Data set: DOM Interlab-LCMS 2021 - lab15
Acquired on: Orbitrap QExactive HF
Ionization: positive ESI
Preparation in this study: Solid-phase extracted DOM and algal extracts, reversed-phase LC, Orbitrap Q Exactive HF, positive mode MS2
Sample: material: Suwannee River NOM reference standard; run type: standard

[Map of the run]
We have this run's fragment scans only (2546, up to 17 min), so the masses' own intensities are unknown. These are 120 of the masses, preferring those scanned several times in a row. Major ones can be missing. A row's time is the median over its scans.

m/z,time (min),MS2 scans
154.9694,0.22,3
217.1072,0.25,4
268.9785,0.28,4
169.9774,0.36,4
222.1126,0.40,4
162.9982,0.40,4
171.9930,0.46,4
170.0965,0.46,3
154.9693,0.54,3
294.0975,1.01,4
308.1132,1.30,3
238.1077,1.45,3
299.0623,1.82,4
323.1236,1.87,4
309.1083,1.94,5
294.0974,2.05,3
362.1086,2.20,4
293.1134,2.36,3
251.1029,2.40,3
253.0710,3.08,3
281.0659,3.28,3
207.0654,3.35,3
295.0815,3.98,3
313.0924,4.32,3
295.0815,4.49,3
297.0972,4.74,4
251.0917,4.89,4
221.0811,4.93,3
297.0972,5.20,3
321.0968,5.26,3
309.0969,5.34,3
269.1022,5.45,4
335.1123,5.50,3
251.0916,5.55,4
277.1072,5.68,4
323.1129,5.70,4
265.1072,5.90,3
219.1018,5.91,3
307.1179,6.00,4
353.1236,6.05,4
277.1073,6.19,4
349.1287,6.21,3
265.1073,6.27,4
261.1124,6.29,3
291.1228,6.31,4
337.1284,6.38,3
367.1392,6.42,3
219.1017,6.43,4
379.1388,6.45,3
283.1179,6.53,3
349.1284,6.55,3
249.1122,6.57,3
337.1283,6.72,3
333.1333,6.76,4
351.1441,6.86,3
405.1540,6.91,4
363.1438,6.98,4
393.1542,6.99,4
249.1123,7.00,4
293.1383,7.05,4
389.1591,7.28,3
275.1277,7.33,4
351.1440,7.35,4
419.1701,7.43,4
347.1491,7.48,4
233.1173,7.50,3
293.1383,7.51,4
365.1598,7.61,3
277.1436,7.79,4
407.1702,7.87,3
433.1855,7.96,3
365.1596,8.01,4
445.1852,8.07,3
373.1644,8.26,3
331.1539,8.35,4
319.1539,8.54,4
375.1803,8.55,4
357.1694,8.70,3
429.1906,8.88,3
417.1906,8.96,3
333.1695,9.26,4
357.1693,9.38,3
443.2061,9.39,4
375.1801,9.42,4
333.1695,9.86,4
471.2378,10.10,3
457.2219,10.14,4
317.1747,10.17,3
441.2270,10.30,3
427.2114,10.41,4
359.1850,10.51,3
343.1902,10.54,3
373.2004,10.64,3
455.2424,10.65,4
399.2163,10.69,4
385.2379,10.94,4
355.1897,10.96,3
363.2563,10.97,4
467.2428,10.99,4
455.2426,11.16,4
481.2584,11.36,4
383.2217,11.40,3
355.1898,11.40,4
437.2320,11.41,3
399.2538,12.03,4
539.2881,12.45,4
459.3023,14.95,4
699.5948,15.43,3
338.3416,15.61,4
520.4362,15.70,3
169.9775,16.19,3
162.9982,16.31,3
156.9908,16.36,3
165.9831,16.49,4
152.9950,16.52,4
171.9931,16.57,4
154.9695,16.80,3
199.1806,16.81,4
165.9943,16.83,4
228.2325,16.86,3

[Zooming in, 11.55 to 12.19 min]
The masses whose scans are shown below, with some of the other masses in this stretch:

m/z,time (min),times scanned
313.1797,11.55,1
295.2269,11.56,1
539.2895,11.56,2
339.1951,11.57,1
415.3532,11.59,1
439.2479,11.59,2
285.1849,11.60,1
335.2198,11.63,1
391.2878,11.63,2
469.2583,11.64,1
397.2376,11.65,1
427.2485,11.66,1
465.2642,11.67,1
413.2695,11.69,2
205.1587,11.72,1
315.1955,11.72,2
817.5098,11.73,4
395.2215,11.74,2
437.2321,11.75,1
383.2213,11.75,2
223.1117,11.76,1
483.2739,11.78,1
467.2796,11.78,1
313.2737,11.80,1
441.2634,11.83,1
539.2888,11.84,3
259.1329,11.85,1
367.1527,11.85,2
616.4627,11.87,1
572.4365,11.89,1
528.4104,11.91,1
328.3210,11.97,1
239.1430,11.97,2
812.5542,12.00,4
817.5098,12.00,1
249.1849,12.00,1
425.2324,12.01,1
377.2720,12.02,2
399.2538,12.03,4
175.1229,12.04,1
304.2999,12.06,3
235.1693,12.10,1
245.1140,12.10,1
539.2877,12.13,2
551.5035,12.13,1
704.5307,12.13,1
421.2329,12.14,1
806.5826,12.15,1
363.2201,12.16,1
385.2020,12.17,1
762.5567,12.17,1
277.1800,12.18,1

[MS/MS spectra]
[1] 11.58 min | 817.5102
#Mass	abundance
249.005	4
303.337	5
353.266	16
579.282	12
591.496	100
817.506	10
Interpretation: A weak lead: SQDG 32:0, C41H78O12S, [M+Na]+. Estimated probability 0.68.
Peaks: 579.282 C25H48NaO11S+; 817.506 precursor

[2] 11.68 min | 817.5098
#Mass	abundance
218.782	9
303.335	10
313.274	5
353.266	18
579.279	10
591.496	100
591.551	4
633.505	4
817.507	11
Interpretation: A weak lead: SQDG 32:0, C41H78O12S, [M+Na]+. Estimated probability 0.67.
Peaks: 313.274 C19H37O3+; 817.507 precursor

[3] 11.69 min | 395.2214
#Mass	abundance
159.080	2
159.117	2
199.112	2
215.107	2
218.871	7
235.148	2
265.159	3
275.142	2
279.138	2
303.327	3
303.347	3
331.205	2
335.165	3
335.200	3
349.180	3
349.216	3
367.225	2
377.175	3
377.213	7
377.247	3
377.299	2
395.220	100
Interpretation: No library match. No formula scored well. Losses from the precursor: H2O to 377.213, C2H6O to 349.180. Low-mass fragments fit 159.117 C12H15+.

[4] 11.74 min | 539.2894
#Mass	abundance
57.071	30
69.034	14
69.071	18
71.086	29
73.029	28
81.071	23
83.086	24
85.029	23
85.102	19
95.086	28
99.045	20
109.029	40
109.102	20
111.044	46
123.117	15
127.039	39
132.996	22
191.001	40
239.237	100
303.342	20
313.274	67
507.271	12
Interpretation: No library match. Ranked ion formulas (unconfirmed): C26H43N4O6S+ 0.11. Low-mass fragments fit 127.039 C6H7O3+, 123.117 C9H15+, 111.044 C6H7O2+, 109.102 C8H13+, 109.029 C6H5O2+, 99.045 C5H7O2+, 95.086 C7H11+, 85.102 C6H13+, 85.029 C4H5O2+, 83.086 C6H11+, 81.071 C6H9+, 73.029 C3H5O2+, 71.086 C5H11+, 69.071 C5H9+, 69.034 C4H5O+, 57.071 C4H9+.

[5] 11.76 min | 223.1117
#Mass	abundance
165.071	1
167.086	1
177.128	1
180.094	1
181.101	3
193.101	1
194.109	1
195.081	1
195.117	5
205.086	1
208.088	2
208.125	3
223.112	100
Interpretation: Composition C16H15O+; not identified further. Estimated probability 1.00.
Peaks: 165.071 C13H9+ (C3H6O lost); 167.086 C13H11+ (C3H4O lost); 180.094 C14H12+•; 181.101 C14H13+ (C2H2O lost); 193.101 C15H13+ (CH2O lost); 194.109 C15H14+•; 195.081 C14H11O+ (C2H4 lost); 195.117 C15H15+ (CO lost); 208.088 C15H12O+•; 223.112 precursor

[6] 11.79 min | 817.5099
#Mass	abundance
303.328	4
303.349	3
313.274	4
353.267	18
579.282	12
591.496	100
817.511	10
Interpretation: A weak lead: SQDG 32:0, C41H78O12S, [M+Na]+. Estimated probability 0.69.
Peaks: 353.267 C19H38NaO4+; 579.282 C25H48NaO11S+; 817.511 precursor

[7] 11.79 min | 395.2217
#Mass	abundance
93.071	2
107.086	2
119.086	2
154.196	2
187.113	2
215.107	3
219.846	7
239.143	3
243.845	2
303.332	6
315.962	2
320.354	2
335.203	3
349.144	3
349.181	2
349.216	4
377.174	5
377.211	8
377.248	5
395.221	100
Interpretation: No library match. No formula scored well. Losses from the precursor: C2H6O to 349.181, C2H4O2 to 335.203. Low-mass fragments fit 119.086 C9H11+, 107.086 C8H11+, 93.071 C7H9+.

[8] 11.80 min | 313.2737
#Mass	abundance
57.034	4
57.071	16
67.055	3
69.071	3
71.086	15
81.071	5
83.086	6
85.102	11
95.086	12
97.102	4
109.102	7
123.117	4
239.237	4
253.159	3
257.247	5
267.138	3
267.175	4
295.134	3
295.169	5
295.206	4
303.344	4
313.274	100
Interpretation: Composition C19H37O3+; not identified further. Estimated probability 1.00. Likely class: Glycerolipids.
Peaks: 57.034 C3H5O+; 57.071 C4H9+; 67.055 C5H7+; 69.071 C5H9+; 71.086 C5H11+; 81.071 C6H9+; 83.086 C6H11+; 85.102 C6H13+; 95.086 C7H11+; 97.102 C7H13+; 109.102 C8H13+; 123.117 C9H15+; 239.237 C16H31O+ (C3H6O2 lost); 313.274 precursor

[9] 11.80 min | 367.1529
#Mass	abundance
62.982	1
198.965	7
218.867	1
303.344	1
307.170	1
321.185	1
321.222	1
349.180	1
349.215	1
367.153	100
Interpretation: Tentative composition C20H24NaO5+. Another ion of the same compound would help confirm this.

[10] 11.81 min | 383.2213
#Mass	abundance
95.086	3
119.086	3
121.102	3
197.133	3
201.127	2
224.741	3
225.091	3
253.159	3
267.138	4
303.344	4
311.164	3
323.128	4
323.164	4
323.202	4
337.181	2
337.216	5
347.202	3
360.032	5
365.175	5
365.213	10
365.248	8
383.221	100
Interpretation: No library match. No formula scored well. Losses from the precursor: H2O to 365.213, 2 H2O to 347.202, CH2O2 to 337.216, C2H4O2 to 323.202. Low-mass fragments fit 121.102 C9H13+, 119.086 C9H11+, 95.086 C7H11+.

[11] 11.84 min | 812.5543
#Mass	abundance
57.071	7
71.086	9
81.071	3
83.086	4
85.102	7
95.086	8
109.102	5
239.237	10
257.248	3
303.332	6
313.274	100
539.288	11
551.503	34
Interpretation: sulfoquinovosyldiacylglycerol; SQDG 16:0_16:0; C41H78O12S; [M+NH4]+.
Peaks: 57.071 C4H9+; 71.086 C5H11+; 85.102 C6H13+; 95.086 C7H11+; 109.102 C8H13+; 239.237 C16H31O+

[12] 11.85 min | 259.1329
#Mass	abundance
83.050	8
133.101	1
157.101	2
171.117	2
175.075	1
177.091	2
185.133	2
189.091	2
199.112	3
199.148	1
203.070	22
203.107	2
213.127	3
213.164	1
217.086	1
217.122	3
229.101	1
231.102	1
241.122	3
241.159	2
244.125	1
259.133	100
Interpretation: Composition C16H19O3+; not identified further. Estimated probability 1.00.
Peaks: 83.050 C5H7O+; 133.101 C10H13+; 157.101 C12H13+; 171.117 C13H15+ (C3H4O3 lost); 175.075 C11H11O2+ (C5H8O lost); 177.091 C11H13O2+ (C5H6O lost); 185.133 C14H17+ (C2H2O3 lost); 189.091 C12H13O2+ (C4H6O lost); 199.112 C14H15O+ (C2H4O2 lost); 203.070 C12H11O3+ (C4H8 lost); 203.107 C13H15O2+ (C3H4O lost); 213.127 C15H17O+ (CH2O2 lost); 217.122 C14H17O2+ (C2H2O lost); 231.102 C14H15O3+ (C2H4 lost); 241.122 C16H17O2+ (H2O lost); 259.133 precursor

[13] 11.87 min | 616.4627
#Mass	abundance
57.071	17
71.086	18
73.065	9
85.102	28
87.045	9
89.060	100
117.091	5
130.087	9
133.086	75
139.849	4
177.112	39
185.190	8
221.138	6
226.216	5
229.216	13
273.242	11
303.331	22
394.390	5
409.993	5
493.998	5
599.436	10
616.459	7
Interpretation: Composition C30H66NO11+; not identified further. Estimated probability 0.99. Likely class: Organooxygen compounds.
Peaks: 57.071 C4H9+; 71.086 C5H11+; 73.065 C4H9O+; 85.102 C6H13+; 87.045 C4H7O2+; 89.060 C4H9O2+; 117.091 C6H13O2+; 133.086 C6H13O3+; 177.112 C8H17O4+; 616.459 precursor

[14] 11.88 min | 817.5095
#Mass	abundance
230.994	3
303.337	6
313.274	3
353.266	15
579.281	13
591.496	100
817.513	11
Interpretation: A weak lead: SQDG 32:0, C41H78O12S, [M+Na]+. Estimated probability 0.69.
Peaks: 353.266 C19H38NaO4+; 817.513 precursor

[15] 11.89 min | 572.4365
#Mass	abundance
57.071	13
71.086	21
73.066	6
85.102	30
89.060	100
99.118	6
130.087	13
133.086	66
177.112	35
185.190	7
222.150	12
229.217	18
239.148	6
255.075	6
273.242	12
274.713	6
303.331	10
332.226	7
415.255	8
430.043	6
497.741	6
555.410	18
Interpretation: [M+NH4]+ of C28H58O10; a weak lead is CCCCCCCCCCOCCOCCOCCOCCOCCOCCOCCOCCOCCO or something close to it. Estimated probability 0.50.
Peaks: 57.071 C4H9+; 71.086 C5H11+; 73.066 C4H9O+; 85.102 C6H13+; 89.060 C4H9O2+; 99.118 C7H15+; 133.086 C6H13O3+; 177.112 C8H17O4+; 185.190 C12H25O+; 222.150 C13H20NO2+; 229.217 C14H29O2+; 415.255 C18H39O10+; 555.410 C28H59O10+ (NH3 lost)

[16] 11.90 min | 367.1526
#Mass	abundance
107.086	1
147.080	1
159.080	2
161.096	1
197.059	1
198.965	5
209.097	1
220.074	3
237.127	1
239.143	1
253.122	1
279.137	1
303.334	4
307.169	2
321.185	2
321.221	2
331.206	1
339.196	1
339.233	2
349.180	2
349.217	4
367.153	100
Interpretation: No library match. No formula scored well. Low-mass fragments fit 107.086 C8H11+.

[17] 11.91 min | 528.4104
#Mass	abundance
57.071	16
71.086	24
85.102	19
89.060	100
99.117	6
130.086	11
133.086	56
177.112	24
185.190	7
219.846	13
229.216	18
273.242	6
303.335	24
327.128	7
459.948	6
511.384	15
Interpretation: [M+NH4]+ of C26H54O9; a weak lead is CCCCCCCCCCOCCOCCOCCOCCOCCOCCOCCOCCO or something close to it. Estimated probability 0.69. Likely class: Organooxygen compounds.
Peaks: 57.071 C4H9+; 71.086 C5H11+; 85.102 C6H13+; 89.060 C4H9O2+; 99.117 C7H15+; 133.086 C6H13O3+; 177.112 C8H17O4+; 185.190 C12H25O+; 229.216 C14H29O2+

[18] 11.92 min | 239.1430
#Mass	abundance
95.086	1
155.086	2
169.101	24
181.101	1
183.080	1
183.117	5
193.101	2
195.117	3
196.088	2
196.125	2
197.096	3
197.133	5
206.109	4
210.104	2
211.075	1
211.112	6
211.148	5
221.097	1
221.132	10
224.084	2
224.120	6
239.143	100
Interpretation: Composition C17H19O+; not identified further. Estimated probability 1.00.
Peaks: 95.086 C7H11+; 155.086 C12H11+ (C5H8O lost); 169.101 C13H13+ (C4H6O lost); 181.101 C14H13+ (C3H6O lost); 183.080 C13H11O+ (C4H8 lost); 183.117 C14H15+ (C3H4O lost); 193.101 C15H13+ (C2H6O lost); 197.096 C14H13O+ (C3H6 lost); 197.133 C15H17+ (C2H2O lost); 206.109 C16H14+•; 211.112 C15H15O+ (C2H4 lost); 211.148 C16H19+ (CO lost); 224.120 C16H16O+•; 239.143 precursor

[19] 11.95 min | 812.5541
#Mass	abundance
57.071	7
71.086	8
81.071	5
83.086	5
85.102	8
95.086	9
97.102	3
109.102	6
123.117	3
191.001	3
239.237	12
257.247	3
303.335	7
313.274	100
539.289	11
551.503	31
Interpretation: Level 3: SQDG 16:0_16:0 | C41H78O12S | [M+NH4]+.
Peaks: 57.071 C4H9+; 71.086 C5H11+; 81.071 C6H9+; 83.086 C6H11+; 85.102 C6H13+; 95.086 C7H11+; 109.102 C8H13+; 239.237 C16H31O+; 313.274 C19H37O3+; 539.289 C25H47O10S+

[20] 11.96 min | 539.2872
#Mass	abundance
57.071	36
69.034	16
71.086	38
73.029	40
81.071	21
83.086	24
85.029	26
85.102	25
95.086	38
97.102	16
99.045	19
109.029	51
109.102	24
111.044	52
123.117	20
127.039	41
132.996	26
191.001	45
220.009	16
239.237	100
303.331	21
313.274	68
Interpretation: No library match. No formula scored well. Low-mass fragments fit 127.039 C6H7O3+, 123.117 C9H15+, 111.044 C6H7O2+, 109.102 C8H13+, 109.029 C6H5O2+, 99.045 C5H7O2+, 97.102 C7H13+, 95.086 C7H11+, 85.102 C6H13+, 85.029 C4H5O2+, 83.086 C6H11+, 81.071 C6H9+, 73.029 C3H5O2+, 71.086 C5H11+, 69.034 C4H5O+, 57.071 C4H9+.

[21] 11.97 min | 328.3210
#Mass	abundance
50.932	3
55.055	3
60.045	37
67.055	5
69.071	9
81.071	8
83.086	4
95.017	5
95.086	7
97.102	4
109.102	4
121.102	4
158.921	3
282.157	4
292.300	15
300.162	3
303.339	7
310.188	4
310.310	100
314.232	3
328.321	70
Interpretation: Composition C20H42NO2+; not identified further.

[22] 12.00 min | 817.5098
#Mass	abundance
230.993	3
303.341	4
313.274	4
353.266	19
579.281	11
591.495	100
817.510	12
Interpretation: A weak lead: SQDG 32:0, C41H78O12S, [M+Na]+. Estimated probability 0.69.
Peaks: 579.281 C25H48NaO11S+; 817.510 precursor

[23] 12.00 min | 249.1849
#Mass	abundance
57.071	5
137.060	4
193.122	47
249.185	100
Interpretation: Composition C16H25O2+; not identified further. Possibly formed in the source. Estimated probability 1.00.
Peaks: 57.071 C4H9+; 137.060 C8H9O2+; 193.122 C12H17O2+ (C4H8 lost); 249.185 precursor

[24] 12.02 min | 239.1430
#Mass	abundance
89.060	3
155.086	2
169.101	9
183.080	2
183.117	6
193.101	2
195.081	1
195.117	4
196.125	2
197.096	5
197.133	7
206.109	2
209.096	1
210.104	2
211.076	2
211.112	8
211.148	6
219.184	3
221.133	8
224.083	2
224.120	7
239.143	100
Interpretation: Composition C17H19O+; not identified further. Estimated probability 1.00.
Peaks: 155.086 C12H11+ (C5H8O lost); 169.101 C13H13+ (C4H6O lost); 183.080 C13H11O+ (C4H8 lost); 183.117 C14H15+ (C3H4O lost); 195.081 C14H11O+ (C3H8 lost); 195.117 C15H15+ (C2H4O lost); 196.125 C15H16+•; 197.096 C14H13O+ (C3H6 lost); 197.133 C15H17+ (C2H2O lost); 206.109 C16H14+•; 209.096 C15H13O+ (C2H6 lost); 210.104 C15H14O+•; 211.112 C15H15O+ (C2H4 lost); 211.148 C16H19+ (CO lost); 221.133 C17H17+ (H2O lost); 224.120 C16H16O+•; 239.143 precursor

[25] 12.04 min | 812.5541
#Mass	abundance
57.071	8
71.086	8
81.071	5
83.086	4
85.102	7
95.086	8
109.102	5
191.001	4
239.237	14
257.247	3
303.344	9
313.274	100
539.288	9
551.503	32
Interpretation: Level 3: SQDG 16:0_16:0 | C41H78O12S | [M+NH4]+.
Peaks: 57.071 C4H9+; 71.086 C5H11+; 81.071 C6H9+; 85.102 C6H13+; 95.086 C7H11+; 109.102 C8H13+

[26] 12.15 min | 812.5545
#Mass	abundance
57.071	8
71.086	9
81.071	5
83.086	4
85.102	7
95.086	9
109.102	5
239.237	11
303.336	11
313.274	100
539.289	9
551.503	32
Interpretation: The fragments point to sulfoquinovosyldiacylglycerol: SQDG 16:0_16:0, C41H78O12S, [M+NH4]+.
Peaks: 57.071 C4H9+; 71.086 C5H11+; 81.071 C6H9+; 83.086 C6H11+; 85.102 C6H13+; 95.086 C7H11+; 109.102 C8H13+; 539.289 C25H47O10S+

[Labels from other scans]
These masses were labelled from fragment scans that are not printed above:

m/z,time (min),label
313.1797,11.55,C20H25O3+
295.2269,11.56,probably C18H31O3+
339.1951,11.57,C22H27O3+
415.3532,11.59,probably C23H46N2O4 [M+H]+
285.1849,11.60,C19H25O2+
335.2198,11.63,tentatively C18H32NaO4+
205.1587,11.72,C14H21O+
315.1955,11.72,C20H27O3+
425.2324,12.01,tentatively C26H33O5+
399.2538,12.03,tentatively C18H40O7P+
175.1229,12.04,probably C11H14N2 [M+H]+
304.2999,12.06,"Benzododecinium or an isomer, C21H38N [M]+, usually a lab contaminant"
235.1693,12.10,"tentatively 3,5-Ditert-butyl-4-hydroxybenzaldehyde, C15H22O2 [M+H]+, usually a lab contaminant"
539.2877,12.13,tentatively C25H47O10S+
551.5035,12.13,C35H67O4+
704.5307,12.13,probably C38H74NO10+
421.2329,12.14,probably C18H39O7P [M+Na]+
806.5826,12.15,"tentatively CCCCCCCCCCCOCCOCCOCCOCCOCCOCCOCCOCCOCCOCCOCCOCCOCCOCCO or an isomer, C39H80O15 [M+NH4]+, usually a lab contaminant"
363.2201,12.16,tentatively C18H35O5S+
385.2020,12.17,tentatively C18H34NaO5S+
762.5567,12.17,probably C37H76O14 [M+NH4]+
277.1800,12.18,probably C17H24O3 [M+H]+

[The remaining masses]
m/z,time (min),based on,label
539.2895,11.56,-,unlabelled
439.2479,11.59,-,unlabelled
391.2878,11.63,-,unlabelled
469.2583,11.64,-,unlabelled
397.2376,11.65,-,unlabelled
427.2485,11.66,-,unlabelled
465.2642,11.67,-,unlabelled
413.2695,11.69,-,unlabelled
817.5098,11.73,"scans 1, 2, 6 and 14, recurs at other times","tentatively SQDG 32:0, C41H78O12S [M+Na]+ (perhaps background, or a peak's tail)"
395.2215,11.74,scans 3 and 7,unlabelled
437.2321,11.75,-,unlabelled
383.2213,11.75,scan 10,unlabelled
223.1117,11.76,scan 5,C16H15O+
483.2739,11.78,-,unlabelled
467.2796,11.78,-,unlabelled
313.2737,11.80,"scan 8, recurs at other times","C19H37O3+ (perhaps background, or a peak's tail)"
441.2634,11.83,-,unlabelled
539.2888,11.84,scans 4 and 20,unlabelled
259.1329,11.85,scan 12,C16H19O3+
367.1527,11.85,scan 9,tentatively C20H24NaO5+
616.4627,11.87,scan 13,C30H66NO11+
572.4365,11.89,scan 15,"tentatively CCCCCCCCCCOCCOCCOCCOCCOCCOCCOCCOCCOCCO or an isomer, C28H58O10 [M+NH4]+, usually a lab contaminant"
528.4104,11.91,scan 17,"tentatively CCCCCCCCCCOCCOCCOCCOCCOCCOCCOCCOCCO or an isomer, C26H54O9 [M+NH4]+, usually a lab contaminant"
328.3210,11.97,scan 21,probably C20H42NO2+
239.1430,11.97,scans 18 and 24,C17H19O+
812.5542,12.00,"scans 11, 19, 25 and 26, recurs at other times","SQDG 16:0_16:0, C41H78O12S [M+NH4]+ (perhaps background, or a peak's tail)"
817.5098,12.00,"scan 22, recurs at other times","tentatively SQDG 32:0, C41H78O12S [M+Na]+ (perhaps background, or a peak's tail)"
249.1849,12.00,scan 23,C16H25O2+
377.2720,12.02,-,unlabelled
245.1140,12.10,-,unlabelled